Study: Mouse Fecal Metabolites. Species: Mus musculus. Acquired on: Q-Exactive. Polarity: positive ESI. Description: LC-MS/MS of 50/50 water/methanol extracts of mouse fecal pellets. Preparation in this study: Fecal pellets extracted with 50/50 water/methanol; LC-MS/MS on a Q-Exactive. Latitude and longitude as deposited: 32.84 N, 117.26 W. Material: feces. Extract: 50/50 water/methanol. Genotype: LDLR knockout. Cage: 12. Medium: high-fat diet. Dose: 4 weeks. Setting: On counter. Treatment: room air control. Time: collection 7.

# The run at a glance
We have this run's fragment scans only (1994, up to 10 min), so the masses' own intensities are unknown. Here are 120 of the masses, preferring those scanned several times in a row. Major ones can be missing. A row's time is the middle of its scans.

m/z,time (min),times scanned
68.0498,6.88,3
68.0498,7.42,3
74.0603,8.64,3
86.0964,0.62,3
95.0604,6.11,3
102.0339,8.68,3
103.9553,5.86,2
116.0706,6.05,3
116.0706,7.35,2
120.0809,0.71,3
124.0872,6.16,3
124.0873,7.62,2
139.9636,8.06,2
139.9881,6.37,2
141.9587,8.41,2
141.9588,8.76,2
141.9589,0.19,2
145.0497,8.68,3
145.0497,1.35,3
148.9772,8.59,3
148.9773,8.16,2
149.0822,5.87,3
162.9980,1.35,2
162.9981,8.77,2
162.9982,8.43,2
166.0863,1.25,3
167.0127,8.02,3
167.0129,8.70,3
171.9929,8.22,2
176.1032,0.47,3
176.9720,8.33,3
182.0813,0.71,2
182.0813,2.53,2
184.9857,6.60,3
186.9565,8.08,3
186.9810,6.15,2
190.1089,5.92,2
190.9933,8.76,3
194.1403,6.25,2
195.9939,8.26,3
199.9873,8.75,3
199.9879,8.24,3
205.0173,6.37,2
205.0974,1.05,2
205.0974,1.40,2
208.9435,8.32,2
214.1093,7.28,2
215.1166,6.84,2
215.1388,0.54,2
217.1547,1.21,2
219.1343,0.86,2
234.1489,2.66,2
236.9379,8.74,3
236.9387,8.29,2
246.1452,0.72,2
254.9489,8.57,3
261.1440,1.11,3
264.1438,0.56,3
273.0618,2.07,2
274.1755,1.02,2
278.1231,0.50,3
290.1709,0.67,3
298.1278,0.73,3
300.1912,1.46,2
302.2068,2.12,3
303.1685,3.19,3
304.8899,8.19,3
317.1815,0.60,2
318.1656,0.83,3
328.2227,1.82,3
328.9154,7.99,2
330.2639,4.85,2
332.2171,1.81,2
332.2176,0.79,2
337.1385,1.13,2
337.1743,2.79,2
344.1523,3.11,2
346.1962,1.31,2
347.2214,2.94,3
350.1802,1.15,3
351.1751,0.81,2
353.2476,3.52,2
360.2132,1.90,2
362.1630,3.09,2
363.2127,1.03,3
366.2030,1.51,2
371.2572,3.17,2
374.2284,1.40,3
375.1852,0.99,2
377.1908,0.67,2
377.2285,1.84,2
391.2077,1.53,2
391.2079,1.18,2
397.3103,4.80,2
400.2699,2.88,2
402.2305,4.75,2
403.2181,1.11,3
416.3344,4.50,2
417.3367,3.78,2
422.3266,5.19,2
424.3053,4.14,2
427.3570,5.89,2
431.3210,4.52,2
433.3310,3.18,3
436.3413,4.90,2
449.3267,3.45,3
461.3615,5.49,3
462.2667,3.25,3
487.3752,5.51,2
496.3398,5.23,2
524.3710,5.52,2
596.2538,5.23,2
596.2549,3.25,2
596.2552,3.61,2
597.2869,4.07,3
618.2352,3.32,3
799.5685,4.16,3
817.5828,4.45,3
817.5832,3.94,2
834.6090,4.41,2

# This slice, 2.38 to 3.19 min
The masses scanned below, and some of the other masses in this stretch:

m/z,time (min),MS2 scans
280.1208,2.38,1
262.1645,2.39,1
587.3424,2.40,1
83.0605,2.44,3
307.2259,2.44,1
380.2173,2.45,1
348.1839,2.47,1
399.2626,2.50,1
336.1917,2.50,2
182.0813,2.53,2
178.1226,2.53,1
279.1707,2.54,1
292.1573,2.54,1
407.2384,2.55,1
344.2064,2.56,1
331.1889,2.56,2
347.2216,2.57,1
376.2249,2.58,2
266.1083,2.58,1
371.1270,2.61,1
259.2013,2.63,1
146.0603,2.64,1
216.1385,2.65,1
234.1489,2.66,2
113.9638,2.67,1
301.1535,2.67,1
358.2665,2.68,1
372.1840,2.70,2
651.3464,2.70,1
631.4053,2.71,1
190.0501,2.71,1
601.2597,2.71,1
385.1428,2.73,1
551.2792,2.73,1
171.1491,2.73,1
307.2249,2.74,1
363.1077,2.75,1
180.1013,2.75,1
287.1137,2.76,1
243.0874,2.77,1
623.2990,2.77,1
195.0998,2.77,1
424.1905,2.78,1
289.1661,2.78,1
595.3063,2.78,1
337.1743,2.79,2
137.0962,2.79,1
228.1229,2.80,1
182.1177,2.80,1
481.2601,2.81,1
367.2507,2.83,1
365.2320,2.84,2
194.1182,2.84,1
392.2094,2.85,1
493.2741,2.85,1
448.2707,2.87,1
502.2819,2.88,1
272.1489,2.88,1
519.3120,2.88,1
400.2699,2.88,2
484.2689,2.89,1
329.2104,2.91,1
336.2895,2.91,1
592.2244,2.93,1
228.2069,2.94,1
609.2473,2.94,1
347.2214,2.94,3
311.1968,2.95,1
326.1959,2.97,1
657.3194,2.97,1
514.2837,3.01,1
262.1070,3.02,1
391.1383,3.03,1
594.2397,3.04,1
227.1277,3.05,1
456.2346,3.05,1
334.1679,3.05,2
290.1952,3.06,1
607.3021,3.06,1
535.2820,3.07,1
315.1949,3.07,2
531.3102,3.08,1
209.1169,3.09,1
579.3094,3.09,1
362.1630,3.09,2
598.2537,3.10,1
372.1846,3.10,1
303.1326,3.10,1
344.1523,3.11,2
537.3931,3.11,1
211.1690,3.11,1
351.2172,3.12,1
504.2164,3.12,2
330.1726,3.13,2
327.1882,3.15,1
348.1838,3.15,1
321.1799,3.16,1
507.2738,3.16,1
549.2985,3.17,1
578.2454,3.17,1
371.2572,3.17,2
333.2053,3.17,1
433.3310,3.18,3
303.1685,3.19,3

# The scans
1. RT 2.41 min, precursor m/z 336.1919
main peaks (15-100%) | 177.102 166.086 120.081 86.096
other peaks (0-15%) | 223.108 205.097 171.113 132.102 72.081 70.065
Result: Tentatively Leu-Gly-Phe, CC(C)CC(N)C(=O)NCC(=O)NC(Cc1ccccc1)C(=O)O or a related isomer (C17H25N3O4, [M+H]+).
Structure candidates for C17H25N3O4 [M+H]+, most likely first:
- Leu-Gly-Phe, CC(C)CC(N)C(=O)NCC(=O)NC(Cc1ccccc1)C(=O)O (15%)
- Ile-Gly-Phe, CCC(C)C(N)C(=O)NCC(=O)NC(Cc1ccccc1)C(=O)O (6%)
- Gly-Leu-Phe, CC(C)CC(NC(=O)CN)C(=O)NC(Cc1ccccc1)C(=O)O (5%)
- not listed (74%)
Peaks:
- 70.065 C4H8N+
- 72.081 C4H10N+
- 86.096 C5H12N+
- 120.081 C8H10N+
- 132.102 C6H14NO2+
- 166.086 C9H12NO2+ loss of C8H14N2O2
- 171.113 C8H15N2O2+ loss of C9H11NO2
- 177.102 C10H13N2O+ loss of C7H13NO3
- 205.097 C11H13N2O2+ loss of C6H13NO2
- 223.108 C11H15N2O3+ loss of C6H11NO

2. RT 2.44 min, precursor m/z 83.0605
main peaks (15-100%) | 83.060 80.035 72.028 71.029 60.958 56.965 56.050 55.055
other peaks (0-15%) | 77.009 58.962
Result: Ion formula C4H7N2+; adduct and structure open. This scan alone may not settle the call. Some main peaks are unassigned, so the spectrum may be mixed.

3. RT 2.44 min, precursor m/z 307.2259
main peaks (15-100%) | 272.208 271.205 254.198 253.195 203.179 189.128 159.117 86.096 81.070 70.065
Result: Mass differences fit 2 H2O to 271.205, 3 H2O to 253.195. Low-mass fragments fit 159.117 C12H15+, 86.096 C5H12N+, 81.070 C6H9+, 70.065 C4H8N+.

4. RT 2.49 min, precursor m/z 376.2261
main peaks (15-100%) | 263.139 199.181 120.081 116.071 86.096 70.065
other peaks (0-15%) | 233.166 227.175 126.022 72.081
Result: Tentatively Leu-Ile-Met, CCC(C)C(NC(=O)C(N)CC(C)C)C(=O)NC(CCSC)C(=O)O or a related isomer (C17H33N3O4S, [M+H]+).
Peaks:
- 70.065 C4H8N+
- 72.081 C4H10N+
- 86.096 C5H12N+
- 116.071 C5H10NO2+
- 120.081 C8H10N+
- 126.022 C2H8NO3S+
- 199.181 C11H23N2O+ loss of C6H11NO3S
- 227.175 C12H23N2O2+ loss of C5H11NO2S
- 233.166 C14H21N2O+

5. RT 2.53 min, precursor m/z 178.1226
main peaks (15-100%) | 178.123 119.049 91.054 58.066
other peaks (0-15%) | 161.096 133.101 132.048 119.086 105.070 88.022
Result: Ion formula C11H16NO+; adduct and structure open.
Structure candidates for C11H16NO [M]+, most likely first:
- (2-formylphenyl)methyl-trimethylazanium, C[N+](C)(C)Cc1ccccc1C=O (16%)
- trimethyl(phenacyl)azanium, C[N+](C)(C)CC(=O)c1ccccc1 (9%)
- (3-formylphenyl)methyl-trimethylazanium, C[N+](C)(C)Cc1cccc(C=O)c1 (6%)
- not listed (69%)
Peaks:
- 58.066 C3H8N+ loss of C8H8O
- 91.054 C7H7+ loss of C4H9NO
- 105.070 C8H9+ loss of C3H7NO
- 119.049 C8H7O+ loss of C3H9N
- 119.086 C9H11+ loss of C2H5NO
- 133.101 C10H13+ loss of CH3NO
- 161.096 C11H13O+ loss of NH3
- 178.123 C11H16NO+ (precursor)

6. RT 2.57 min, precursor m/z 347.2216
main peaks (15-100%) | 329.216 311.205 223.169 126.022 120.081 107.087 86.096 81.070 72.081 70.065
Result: Low-mass fragments fit 120.081 C8H10N+, 107.087 C8H11+, 86.096 C5H12N+, 81.070 C6H9+, 72.081 C4H10N+, 70.065 C4H8N+.

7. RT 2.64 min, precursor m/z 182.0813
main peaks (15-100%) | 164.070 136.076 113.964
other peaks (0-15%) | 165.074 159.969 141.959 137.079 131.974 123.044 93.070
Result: Likely formula C9H11NO3 ([M+H]+, ion C9H12NO3+).
Peaks:
- 136.076 C8H10NO+ loss of CH2O2
- 164.070 C9H10NO2+ loss of H2O

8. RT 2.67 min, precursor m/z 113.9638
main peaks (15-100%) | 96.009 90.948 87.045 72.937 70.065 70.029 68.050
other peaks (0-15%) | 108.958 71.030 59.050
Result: Reads as iron adduct ion (FeC2H4NO+).

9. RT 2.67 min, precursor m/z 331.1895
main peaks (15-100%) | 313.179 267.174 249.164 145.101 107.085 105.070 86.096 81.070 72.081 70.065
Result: Mass differences fit H2O to 313.179, CH2O2 + H2O to 267.174. Low-mass fragments fit 145.101 C11H13+, 107.085 C8H11+, 105.070 C8H9+, 86.096 C5H12N+, 81.070 C6H9+, 72.081 C4H10N+, 70.065 C4H8N+.

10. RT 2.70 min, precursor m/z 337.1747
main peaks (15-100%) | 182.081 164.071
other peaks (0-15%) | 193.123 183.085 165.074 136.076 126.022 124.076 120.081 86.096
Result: Likely formula C17H24N2O5 ([M+H]+, ion C17H25N2O5+). This scan alone may not settle the call.
Peaks:
- 86.096 C5H12N+
- 120.081 C8H10N+
- 124.076 C7H10NO+
- 136.076 C8H10NO+
- 164.071 C9H10NO2+ loss of C8H15NO3
- 182.081 C9H12NO3+ loss of C8H13NO2
- 193.123 C12H17O2+ loss of C5H8N2O3

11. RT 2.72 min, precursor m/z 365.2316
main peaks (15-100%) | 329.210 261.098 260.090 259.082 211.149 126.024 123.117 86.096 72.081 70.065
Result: Mass differences fit 2 H2O to 329.210. Low-mass fragments fit 123.117 C9H15+, 86.096 C5H12N+, 72.081 C4H10N+, 70.065 C4H8N+.

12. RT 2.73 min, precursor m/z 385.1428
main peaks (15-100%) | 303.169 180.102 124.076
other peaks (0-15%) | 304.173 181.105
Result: Formula candidates: C17H25N2O6S+, score 0.22.

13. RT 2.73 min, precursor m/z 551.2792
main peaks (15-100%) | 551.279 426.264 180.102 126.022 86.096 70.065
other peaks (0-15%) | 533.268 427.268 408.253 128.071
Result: Mass differences fit H2O to 533.268. Low-mass fragments fit 86.096 C5H12N+, 70.065 C4H8N+. Formula candidates: C28H43N2O7S+, score 0.22.

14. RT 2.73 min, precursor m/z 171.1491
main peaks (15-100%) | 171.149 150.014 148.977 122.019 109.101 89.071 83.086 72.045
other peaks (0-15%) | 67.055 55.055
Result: Tentatively 3-Cyclohexyl-1,1-dimethylurea, CN(C)C(=O)NC1CCCCC1 (C9H18N2O, [M+H]+).
Structure candidates for C9H18N2O [M+H]+, most likely first:
- 3-Cyclohexyl-1,1-dimethylurea, CN(C)C(=O)NC1CCCCC1 (61%)
- not listed (39%)
Peaks:
- 55.055 C4H7+ loss of C5H12N2O
- 67.055 C5H7+ loss of C4H12N2O
- 72.045 C3H6NO+ loss of C6H13N
- 83.086 C6H11+ loss of C3H8N2O
- 89.071 C3H9N2O+ loss of C6H10
- 109.101 C8H13+ loss of CH6N2O
- 171.149 C9H19N2O+ (precursor)

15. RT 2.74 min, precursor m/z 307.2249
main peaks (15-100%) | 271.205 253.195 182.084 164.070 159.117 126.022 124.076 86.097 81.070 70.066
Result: Mass differences fit 2 H2O to 271.205, 3 H2O to 253.195. Low-mass fragments fit 159.117 C12H15+, 86.097 C5H12N+, 81.070 C6H9+, 70.066 C4H8N+.

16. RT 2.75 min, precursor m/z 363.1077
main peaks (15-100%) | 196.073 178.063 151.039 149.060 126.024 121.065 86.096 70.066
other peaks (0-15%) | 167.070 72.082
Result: Low-mass fragments fit 86.096 C5H12N+, 72.082 C4H10N+, 70.066 C4H8N+.

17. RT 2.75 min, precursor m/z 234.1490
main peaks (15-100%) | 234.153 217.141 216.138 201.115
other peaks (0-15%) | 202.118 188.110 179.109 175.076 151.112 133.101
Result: Ion formula C14H20NO2+; adduct and structure open.
Peaks:
- 133.101 C10H13+ loss of C4H7NO2
- 151.112 C10H15O+ loss of C4H5NO
- 175.076 C11H11O2+ loss of C3H9N
- 201.115 C13H15NO+•
- 216.138 C14H18NO+ loss of H2O

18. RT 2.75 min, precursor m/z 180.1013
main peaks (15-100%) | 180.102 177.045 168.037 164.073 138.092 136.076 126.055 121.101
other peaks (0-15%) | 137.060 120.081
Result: Ion formula C10H14NO2+; adduct and structure open.
Peaks:
- 120.081 C8H10N+ loss of C2H4O2
- 121.101 C9H13+ loss of CHNO2
- 126.055 C6H8NO2+ loss of C4H6
- 136.076 C8H10NO+ loss of C2H4O
- 137.060 C8H9O2+ loss of C2H5N
- 138.092 C8H12NO+ loss of C2H2O
- 180.102 C10H14NO2+ (precursor)

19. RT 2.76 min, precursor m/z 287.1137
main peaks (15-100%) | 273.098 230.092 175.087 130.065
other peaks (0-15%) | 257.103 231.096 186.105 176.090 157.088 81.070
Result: Tentative composition C14H15N4O3+.
Peaks:
- 81.070 C6H9+
- 130.065 C9H8N+ loss of C5H7N3O3
- 157.088 C11H11N+•
- 175.087 C10H11N2O+ loss of C4H4N2O2
- 230.092 C12H12N3O2+ loss of C2H3NO
- 257.103 C13H13N4O2+ loss of CH2O
- 273.098 C13H13N4O3+ loss of CH2

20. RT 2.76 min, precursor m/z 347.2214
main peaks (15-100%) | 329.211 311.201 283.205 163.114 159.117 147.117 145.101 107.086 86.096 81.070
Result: Mass differences fit H2O to 329.211, 2 H2O to 311.201, CH2O2 + H2O to 283.205. Low-mass fragments fit 159.117 C12H15+, 147.117 C11H15+, 145.101 C11H13+, 107.086 C8H11+, 86.096 C5H12N+, 81.070 C6H9+.

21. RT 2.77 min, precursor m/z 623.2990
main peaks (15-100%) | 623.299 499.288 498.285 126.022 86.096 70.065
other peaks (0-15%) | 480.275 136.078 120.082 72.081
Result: Low-mass fragments fit 86.096 C5H12N+, 72.081 C4H10N+, 70.065 C4H8N+.

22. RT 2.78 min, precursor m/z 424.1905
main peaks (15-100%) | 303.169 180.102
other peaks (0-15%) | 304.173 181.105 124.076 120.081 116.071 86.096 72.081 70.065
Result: Low-mass fragments fit 86.096 C5H12N+, 72.081 C4H10N+, 70.065 C4H8N+. Formula candidates: C20H30N3O5S+, score 0.11.

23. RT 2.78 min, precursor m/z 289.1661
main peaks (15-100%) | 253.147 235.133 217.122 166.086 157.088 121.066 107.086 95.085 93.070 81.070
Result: Low-mass fragments fit 107.086 C8H11+, 95.085 C7H11+, 93.070 C7H9+, 81.070 C6H9+. Formula candidates: C15H21N4O2+, score 0.13.

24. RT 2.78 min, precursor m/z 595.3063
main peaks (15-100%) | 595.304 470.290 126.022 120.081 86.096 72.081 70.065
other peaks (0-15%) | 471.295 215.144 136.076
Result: Low-mass fragments fit 120.081 C8H10N+, 86.096 C5H12N+, 72.081 C4H10N+, 70.065 C4H8N+.

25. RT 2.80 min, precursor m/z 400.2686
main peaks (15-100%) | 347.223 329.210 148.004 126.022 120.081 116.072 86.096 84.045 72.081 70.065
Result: Tentative composition C21H38NO6+. This scan alone may not settle the call.
Peaks:
- 329.210 C21H29O3+
- 347.223 C21H31O4+ loss of 2 H2O + NH3

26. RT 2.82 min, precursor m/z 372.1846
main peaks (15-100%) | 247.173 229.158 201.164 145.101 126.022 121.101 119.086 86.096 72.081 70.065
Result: Tentatively the lipid FA 16:4;O amide of taurine (C18H29NO5S, [M+H]+).
Peaks:
- 70.065 C4H8N+
- 72.081 C4H10N+
- 86.096 C5H12N+
- 119.086 C9H11+
- 121.101 C9H13+
- 126.022 C2H8NO3S+
- 145.101 C11H13+
- 201.164 C15H21+ loss of C3H9NO5S
- 229.158 C16H21O+
- 247.173 C13H27O2S+ loss of C5H3NO3

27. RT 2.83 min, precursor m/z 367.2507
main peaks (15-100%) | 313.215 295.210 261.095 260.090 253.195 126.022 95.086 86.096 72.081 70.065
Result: Low-mass fragments fit 95.086 C7H11+, 86.096 C5H12N+, 72.081 C4H10N+, 70.065 C4H8N+.

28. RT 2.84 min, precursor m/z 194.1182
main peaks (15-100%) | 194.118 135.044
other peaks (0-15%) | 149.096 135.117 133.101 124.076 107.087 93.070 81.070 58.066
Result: Ion formula C11H16NO2+; adduct and structure open.
Peaks:
- 58.066 C3H8N+ loss of C8H8O2
- 81.070 C6H9+ loss of C5H7NO2
- 93.070 C7H9+ loss of C4H7NO2
- 107.087 C8H11+ loss of C3H5NO2
- 124.076 C7H10NO+ loss of C4H6O
- 133.101 C10H13+ loss of CH3NO2
- 135.044 C8H7O2+ loss of C3H9N
- 135.117 C10H15+ loss of CHNO2
- 149.096 C10H13O+ loss of CH3NO
- 194.118 C11H16NO2+ (precursor)

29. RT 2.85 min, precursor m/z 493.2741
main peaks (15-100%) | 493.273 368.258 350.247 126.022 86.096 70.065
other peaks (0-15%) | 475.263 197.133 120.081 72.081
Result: Mass differences fit H2O to 475.263. Low-mass fragments fit 120.081 C8H10N+, 86.096 C5H12N+, 72.081 C4H10N+, 70.065 C4H8N+. Formula candidates: C26H41N2O5S+, score 0.21.

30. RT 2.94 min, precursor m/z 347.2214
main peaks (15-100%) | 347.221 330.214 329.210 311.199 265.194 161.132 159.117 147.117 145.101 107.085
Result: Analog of Digitoxigenin (CC12CCC(O)CC1CCC1C2CCC2(C)C(C3=CC(=O)OC3)CCC12O); mass difference -28.0313, -C2H4. (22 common, 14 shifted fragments) Ion C21H31O4+, neutral C21H30O4. The formula is firmer than the structure.
Peaks:
- 107.085 C8H11+
- 145.101 C11H13+
- 147.117 C11H15+
- 159.117 C12H15+ loss of C9H16O4
- 161.132 C12H17+ loss of C9H14O4
- 265.194 C20H25+
- 311.199 C21H27O2+ loss of 2 H2O
- 329.210 C21H29O3+ loss of H2O
- 347.221 C21H31O4+ (precursor)

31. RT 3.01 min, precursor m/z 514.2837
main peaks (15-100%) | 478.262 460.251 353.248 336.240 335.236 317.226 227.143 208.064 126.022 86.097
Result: Tentatively 7-oxo-taurodeoxycholate, CC(CCC(=O)NCCS(=O)(=O)O)C1CCC2C3C(=O)CC4CC(O)CCC4(C)C3CC(O)C12C (C26H43NO7S, [M+H]+). Class: Steroids and steroid derivatives.
Structure candidates for C26H43NO7S [M+H]+, most likely first:
- 7-oxo-taurodeoxycholate, CC(CCC(=O)NCCS(=O)(=O)O)C1CCC2C3C(=O)CC4CC(O)CCC4(C)C3CC(O)C12C (53%)
- not listed (47%)
Peaks:
- 86.097 C5H12N+
- 126.022 C2H8NO3S+
- 208.064 C7H14NO4S+
- 227.143 C16H19O+
- 317.226 C24H29+
- 335.236 C24H31O+
- 353.248 C24H33O2+
- 460.251 C26H38NO4S+ loss of 3 H2O
- 478.262 C26H40NO5S+ loss of 2 H2O

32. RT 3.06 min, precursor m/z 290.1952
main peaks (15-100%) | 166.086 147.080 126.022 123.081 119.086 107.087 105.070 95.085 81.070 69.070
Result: Likely formula C14H24O5 ([M+NH4]+, ion C14H28NO5+). This scan alone may not settle the call.
Peaks:
- 69.070 C5H9+
- 81.070 C6H9+
- 95.085 C7H11+ loss of C7H17NO5
- 105.070 C8H9+
- 107.087 C8H11+
- 119.086 C9H11+
- 123.081 C8H11O+
- 147.080 C10H11O+

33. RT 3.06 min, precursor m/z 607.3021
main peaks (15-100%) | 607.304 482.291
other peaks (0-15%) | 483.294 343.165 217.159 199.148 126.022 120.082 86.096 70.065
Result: Low-mass fragments fit 86.096 C5H12N+, 70.065 C4H8N+.

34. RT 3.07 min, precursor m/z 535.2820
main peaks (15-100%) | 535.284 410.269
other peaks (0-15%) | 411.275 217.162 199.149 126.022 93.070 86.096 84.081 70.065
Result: Low-mass fragments fit 93.070 C7H9+, 86.096 C5H12N+, 84.081 C5H10N+, 70.065 C4H8N+. Formula candidates: C28H43N2O6S+, score 0.13.

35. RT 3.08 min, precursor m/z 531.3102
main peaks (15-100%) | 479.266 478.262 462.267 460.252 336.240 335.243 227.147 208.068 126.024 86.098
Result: Elutes with scan 31, and the two masses fit one molecule, C26H43NO7S, as [M+H]+ there and [M+NH4]+ here. Tentatively 7-oxo-taurodeoxycholate, CC(CCC(=O)NCCS(=O)(=O)O)C1CCC2C3C(=O)CC4CC(O)CCC4(C)C3CC(O)C12C or a related isomer (C26H43NO7S, [M+NH4]+). Class: Steroids and steroid derivatives.
Structure candidates for C26H43NO7S [M+NH4]+, most likely first:
- 7-oxo-taurodeoxycholate, CC(CCC(=O)NCCS(=O)(=O)O)C1CCC2C3C(=O)CC4CC(O)CCC4(C)C3CC(O)C12C (39%)
- not listed (61%)
Peaks:
- 86.098 C5H12N+
- 126.024 C5H6N2S+•
- 227.147 C13H23OS+
- 335.243 C17H35O6+ loss of C9H12N2OS
- 460.252 C26H38NO4S+
- 478.262 C26H40NO5S+ loss of 2 H2O + NH3

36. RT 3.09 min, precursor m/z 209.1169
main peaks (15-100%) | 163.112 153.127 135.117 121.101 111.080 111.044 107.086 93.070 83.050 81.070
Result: Mass differences fit CH2O2 to 163.112, C2H2O3 to 135.117. Low-mass fragments fit 135.117 C10H15+, 121.101 C9H13+, 107.086 C8H11+, 93.070 C7H9+, 83.050 C5H7O+, 81.070 C6H9+.

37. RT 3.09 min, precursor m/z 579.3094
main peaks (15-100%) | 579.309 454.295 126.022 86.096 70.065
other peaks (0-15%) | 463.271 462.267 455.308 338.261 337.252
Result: Tentative composition C30H47N2O7S+.
Peaks:
- 70.065 C4H8N+
- 86.096 C5H12N+
- 126.022 C2H8NO3S+
- 455.308 C28H43N2OS+ loss of C2H4O6
- 579.309 C30H47N2O7S+ (precursor)

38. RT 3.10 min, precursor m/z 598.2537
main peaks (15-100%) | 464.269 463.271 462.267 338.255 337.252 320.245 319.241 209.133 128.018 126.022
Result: Unknown.

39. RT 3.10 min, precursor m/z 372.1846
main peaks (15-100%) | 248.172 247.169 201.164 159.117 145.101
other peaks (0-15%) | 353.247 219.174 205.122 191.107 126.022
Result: Tentative composition C18H30NO5S+.
Peaks:
- 126.022 C2H8NO3S+
- 145.101 C11H13+
- 159.117 C12H15+
- 191.107 C12H15O2+ loss of C6H15NO3S
- 201.164 C15H21+ loss of C3H9NO5S
- 205.122 C13H17O2+ loss of C5H13NO3S
- 219.174 C15H23O+ loss of C3H7NO4S
- 247.169 C16H23O2+ loss of C2H7NO3S

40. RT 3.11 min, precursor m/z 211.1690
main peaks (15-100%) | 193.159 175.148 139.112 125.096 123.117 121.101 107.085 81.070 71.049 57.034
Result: Likely formula C13H22O2 ([M+H]+, ion C13H23O2+).
Peaks:
- 57.034 C3H5O+ loss of C10H18O
- 71.049 C4H7O+ loss of C9H16O
- 81.070 C6H9+ loss of C7H14O2
- 107.085 C8H11+ loss of C5H12O2
- 121.101 C9H13+ loss of C4H10O2
- 123.117 C9H15+ loss of C4H8O2
- 125.096 C8H13O+ loss of C5H10O
- 139.112 C9H15O+ loss of C4H8O
- 175.148 C13H19+ loss of 2 H2O
- 193.159 C13H21O+ loss of H2O

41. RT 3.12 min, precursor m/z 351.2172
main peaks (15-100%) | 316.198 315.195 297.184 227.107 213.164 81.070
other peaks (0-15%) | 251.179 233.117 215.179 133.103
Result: Likely formula C20H30O5 ([M+H]+, ion C20H31O5+).
Peaks:
- 81.070 C6H9+
- 213.164 C16H21+ loss of C4H10O5
- 215.179 C16H23+ loss of C4H8O5
- 233.117 C14H17O3+ loss of C6H14O2
- 251.179 C19H23+
- 297.184 C20H25O2+ loss of 3 H2O
- 315.195 C20H27O3+ loss of 2 H2O

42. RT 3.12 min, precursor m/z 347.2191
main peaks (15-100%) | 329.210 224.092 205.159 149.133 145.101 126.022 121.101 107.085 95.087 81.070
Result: Tentative composition C21H31O4+.
Peaks:
- 81.070 C6H9+
- 95.087 C7H11+
- 107.085 C8H11+
- 121.101 C9H13+
- 145.101 C11H13+
- 149.133 C11H17+ loss of C10H14O4
- 205.159 C14H21O+ loss of C7H10O3
- 329.210 C21H29O3+ loss of H2O

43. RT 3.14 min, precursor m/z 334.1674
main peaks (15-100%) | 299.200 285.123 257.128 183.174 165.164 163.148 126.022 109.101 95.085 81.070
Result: Tentatively the lipid FA 13:2;O amide of taurine (C15H27NO5S, [M+H]+). This scan alone may not settle the call.
Peaks:
- 81.070 C6H9+
- 95.085 C7H11+
- 109.101 C8H13+
- 126.022 C2H8NO3S+
- 163.148 C12H19+ loss of C3H9NO5S
- 165.164 C12H21+ loss of C3H7NO5S
- 183.174 C12H23O+ loss of C3H5NO4S

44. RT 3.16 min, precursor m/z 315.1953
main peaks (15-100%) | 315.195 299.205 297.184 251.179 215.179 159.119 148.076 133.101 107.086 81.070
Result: Elutes with scan 41, and together they fit one molecule, C20H30O5, as [M+H]+ there and [M+H-2H2O]+ here. The ion is then C20H27O3+.
Peaks:
- 81.070 C6H9+
- 107.086 C8H11+
- 133.101 C10H13+ loss of C10H14O3
- 215.179 C16H23+ loss of C4H4O3
- 251.179 C19H23+ loss of CH2O2 + H2O
- 297.184 C20H25O2+ loss of H2O
- 315.195 C20H27O3+ (precursor)

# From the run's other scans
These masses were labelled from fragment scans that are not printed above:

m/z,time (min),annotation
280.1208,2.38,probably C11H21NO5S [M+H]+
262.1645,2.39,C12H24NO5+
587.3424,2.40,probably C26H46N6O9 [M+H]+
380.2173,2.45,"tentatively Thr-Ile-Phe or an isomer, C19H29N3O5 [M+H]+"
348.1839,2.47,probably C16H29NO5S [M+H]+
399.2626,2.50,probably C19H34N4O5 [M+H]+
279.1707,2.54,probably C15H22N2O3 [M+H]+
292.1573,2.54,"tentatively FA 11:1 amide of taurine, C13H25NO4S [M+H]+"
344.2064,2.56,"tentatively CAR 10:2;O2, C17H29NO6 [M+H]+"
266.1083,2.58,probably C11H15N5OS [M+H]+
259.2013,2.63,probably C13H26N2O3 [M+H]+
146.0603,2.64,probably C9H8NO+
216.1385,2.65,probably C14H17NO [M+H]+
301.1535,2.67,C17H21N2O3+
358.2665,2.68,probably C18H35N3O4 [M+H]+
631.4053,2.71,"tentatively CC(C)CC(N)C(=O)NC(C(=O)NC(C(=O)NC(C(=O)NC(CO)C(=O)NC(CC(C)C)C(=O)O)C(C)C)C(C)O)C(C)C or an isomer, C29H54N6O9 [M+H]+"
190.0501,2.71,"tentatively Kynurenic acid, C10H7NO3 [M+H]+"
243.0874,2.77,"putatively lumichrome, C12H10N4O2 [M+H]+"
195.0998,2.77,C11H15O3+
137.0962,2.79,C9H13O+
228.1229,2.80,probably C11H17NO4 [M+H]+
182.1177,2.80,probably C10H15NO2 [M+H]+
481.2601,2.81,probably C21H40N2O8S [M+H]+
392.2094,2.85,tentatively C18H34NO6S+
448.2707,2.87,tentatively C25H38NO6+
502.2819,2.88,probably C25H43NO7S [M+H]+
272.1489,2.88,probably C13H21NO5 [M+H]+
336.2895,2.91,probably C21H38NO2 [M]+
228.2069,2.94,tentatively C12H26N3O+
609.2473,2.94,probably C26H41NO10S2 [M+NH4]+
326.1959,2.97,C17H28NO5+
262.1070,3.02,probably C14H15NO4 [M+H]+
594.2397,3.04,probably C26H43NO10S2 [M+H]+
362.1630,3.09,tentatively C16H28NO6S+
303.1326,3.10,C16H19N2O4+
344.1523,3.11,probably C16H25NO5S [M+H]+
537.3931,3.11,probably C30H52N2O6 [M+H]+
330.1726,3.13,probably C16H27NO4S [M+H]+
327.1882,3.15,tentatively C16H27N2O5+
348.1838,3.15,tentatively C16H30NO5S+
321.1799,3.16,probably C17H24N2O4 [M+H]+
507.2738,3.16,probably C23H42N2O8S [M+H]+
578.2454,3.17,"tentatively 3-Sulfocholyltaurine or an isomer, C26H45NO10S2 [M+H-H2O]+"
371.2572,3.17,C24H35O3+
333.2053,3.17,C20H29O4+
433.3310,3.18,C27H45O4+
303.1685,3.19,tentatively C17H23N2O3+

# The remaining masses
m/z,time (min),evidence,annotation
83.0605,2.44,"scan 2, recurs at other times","probably C4H7N2+ (the spectrum may be mixed) (perhaps background, or a peak's tail)"
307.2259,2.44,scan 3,unlabelled
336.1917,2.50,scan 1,"tentatively Leu-Gly-Phe or an isomer, C17H25N3O4 [M+H]+"
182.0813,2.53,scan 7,probably C9H11NO3 [M+H]+
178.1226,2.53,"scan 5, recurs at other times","C11H16NO+ (perhaps background, or a peak's tail)"
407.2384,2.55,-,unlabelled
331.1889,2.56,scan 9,unlabelled
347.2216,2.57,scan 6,unlabelled
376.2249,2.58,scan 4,"tentatively Leu-Ile-Met or an isomer, C17H33N3O4S [M+H]+"
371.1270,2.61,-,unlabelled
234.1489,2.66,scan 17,C14H20NO2+
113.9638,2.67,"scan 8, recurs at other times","probably an iron adduct ion (perhaps background, or a peak's tail)"
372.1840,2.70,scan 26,"tentatively FA 16:4;O amide of taurine, C18H29NO5S [M+H]+"
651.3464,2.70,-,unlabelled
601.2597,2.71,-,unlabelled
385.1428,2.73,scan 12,unlabelled
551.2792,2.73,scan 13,unlabelled
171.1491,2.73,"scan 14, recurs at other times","tentatively 3-Cyclohexyl-1,1-dimethylurea, C9H18N2O [M+H]+ (perhaps background, or a peak's tail)"
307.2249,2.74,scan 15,unlabelled
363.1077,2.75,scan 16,unlabelled
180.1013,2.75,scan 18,C10H14NO2+
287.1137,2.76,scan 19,tentatively C14H15N4O3+
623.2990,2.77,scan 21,unlabelled
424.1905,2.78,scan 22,unlabelled
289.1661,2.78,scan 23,unlabelled
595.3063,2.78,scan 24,unlabelled
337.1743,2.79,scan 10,probably C17H24N2O5 [M+H]+
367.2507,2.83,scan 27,unlabelled
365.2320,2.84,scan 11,unlabelled
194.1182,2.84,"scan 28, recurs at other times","C11H16NO2+ (perhaps background, or a peak's tail)"
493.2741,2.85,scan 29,unlabelled
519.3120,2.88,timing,probably [M+NH4]+ of the molecule that gives 502.2819 (C25H43NO7S)
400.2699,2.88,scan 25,tentatively C21H38NO6+
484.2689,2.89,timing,probably [M+H-H2O]+ of the molecule that gives 502.2819 (C25H43NO7S)
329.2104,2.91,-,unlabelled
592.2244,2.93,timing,probably [M+H]+ of the molecule that gives 609.2473 (C26H41NO10S2)
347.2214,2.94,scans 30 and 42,C21H31O4+
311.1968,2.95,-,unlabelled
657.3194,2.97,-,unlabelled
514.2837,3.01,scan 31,"tentatively 7-oxo-taurodeoxycholate, C26H43NO7S [M+H]+"
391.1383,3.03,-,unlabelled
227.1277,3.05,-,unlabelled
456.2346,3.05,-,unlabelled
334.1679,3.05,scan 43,"tentatively FA 13:2;O amide of taurine, C15H27NO5S [M+H]+"
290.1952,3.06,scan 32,probably C14H24O5 [M+NH4]+
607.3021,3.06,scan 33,unlabelled
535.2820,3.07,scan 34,unlabelled
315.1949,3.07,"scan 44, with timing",probably [M+H-2H2O]+ of the molecule that gives 351.2172 (C20H30O5)
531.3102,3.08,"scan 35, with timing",probably [M+NH4]+ of the molecule that gives 514.2837 (tentatively 7-oxo-taurodeoxycholate)
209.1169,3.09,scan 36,unlabelled
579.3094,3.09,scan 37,tentatively C30H47N2O7S+
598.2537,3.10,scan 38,unlabelled
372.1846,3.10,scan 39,tentatively C18H30NO5S+
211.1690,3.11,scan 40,probably C13H22O2 [M+H]+
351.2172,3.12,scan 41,probably C20H30O5 [M+H]+
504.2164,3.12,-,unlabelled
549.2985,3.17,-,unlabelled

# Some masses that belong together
- At 2.88 min, 3 masses probably come from one molecule, C25H43NO7S: 502.2819 [M+H]+, 519.3120 [M+NH4]+ and 484.2689 [M+H-H2O]+.
- At 2.94 min, 2 masses probably come from one molecule, C26H41NO10S2: 609.2473 [M+NH4]+ and 592.2244 [M+H]+.
- At 3.01 min, 2 masses probably come from one molecule, tentatively 7-oxo-taurodeoxycholate (C26H43NO7S): 514.2837 [M+H]+ and 531.3102 [M+NH4]+.
- At 3.12 min, 2 masses probably come from one molecule, C20H30O5: 351.2172 [M+H]+ and 315.1949 [M+H-2H2O]+.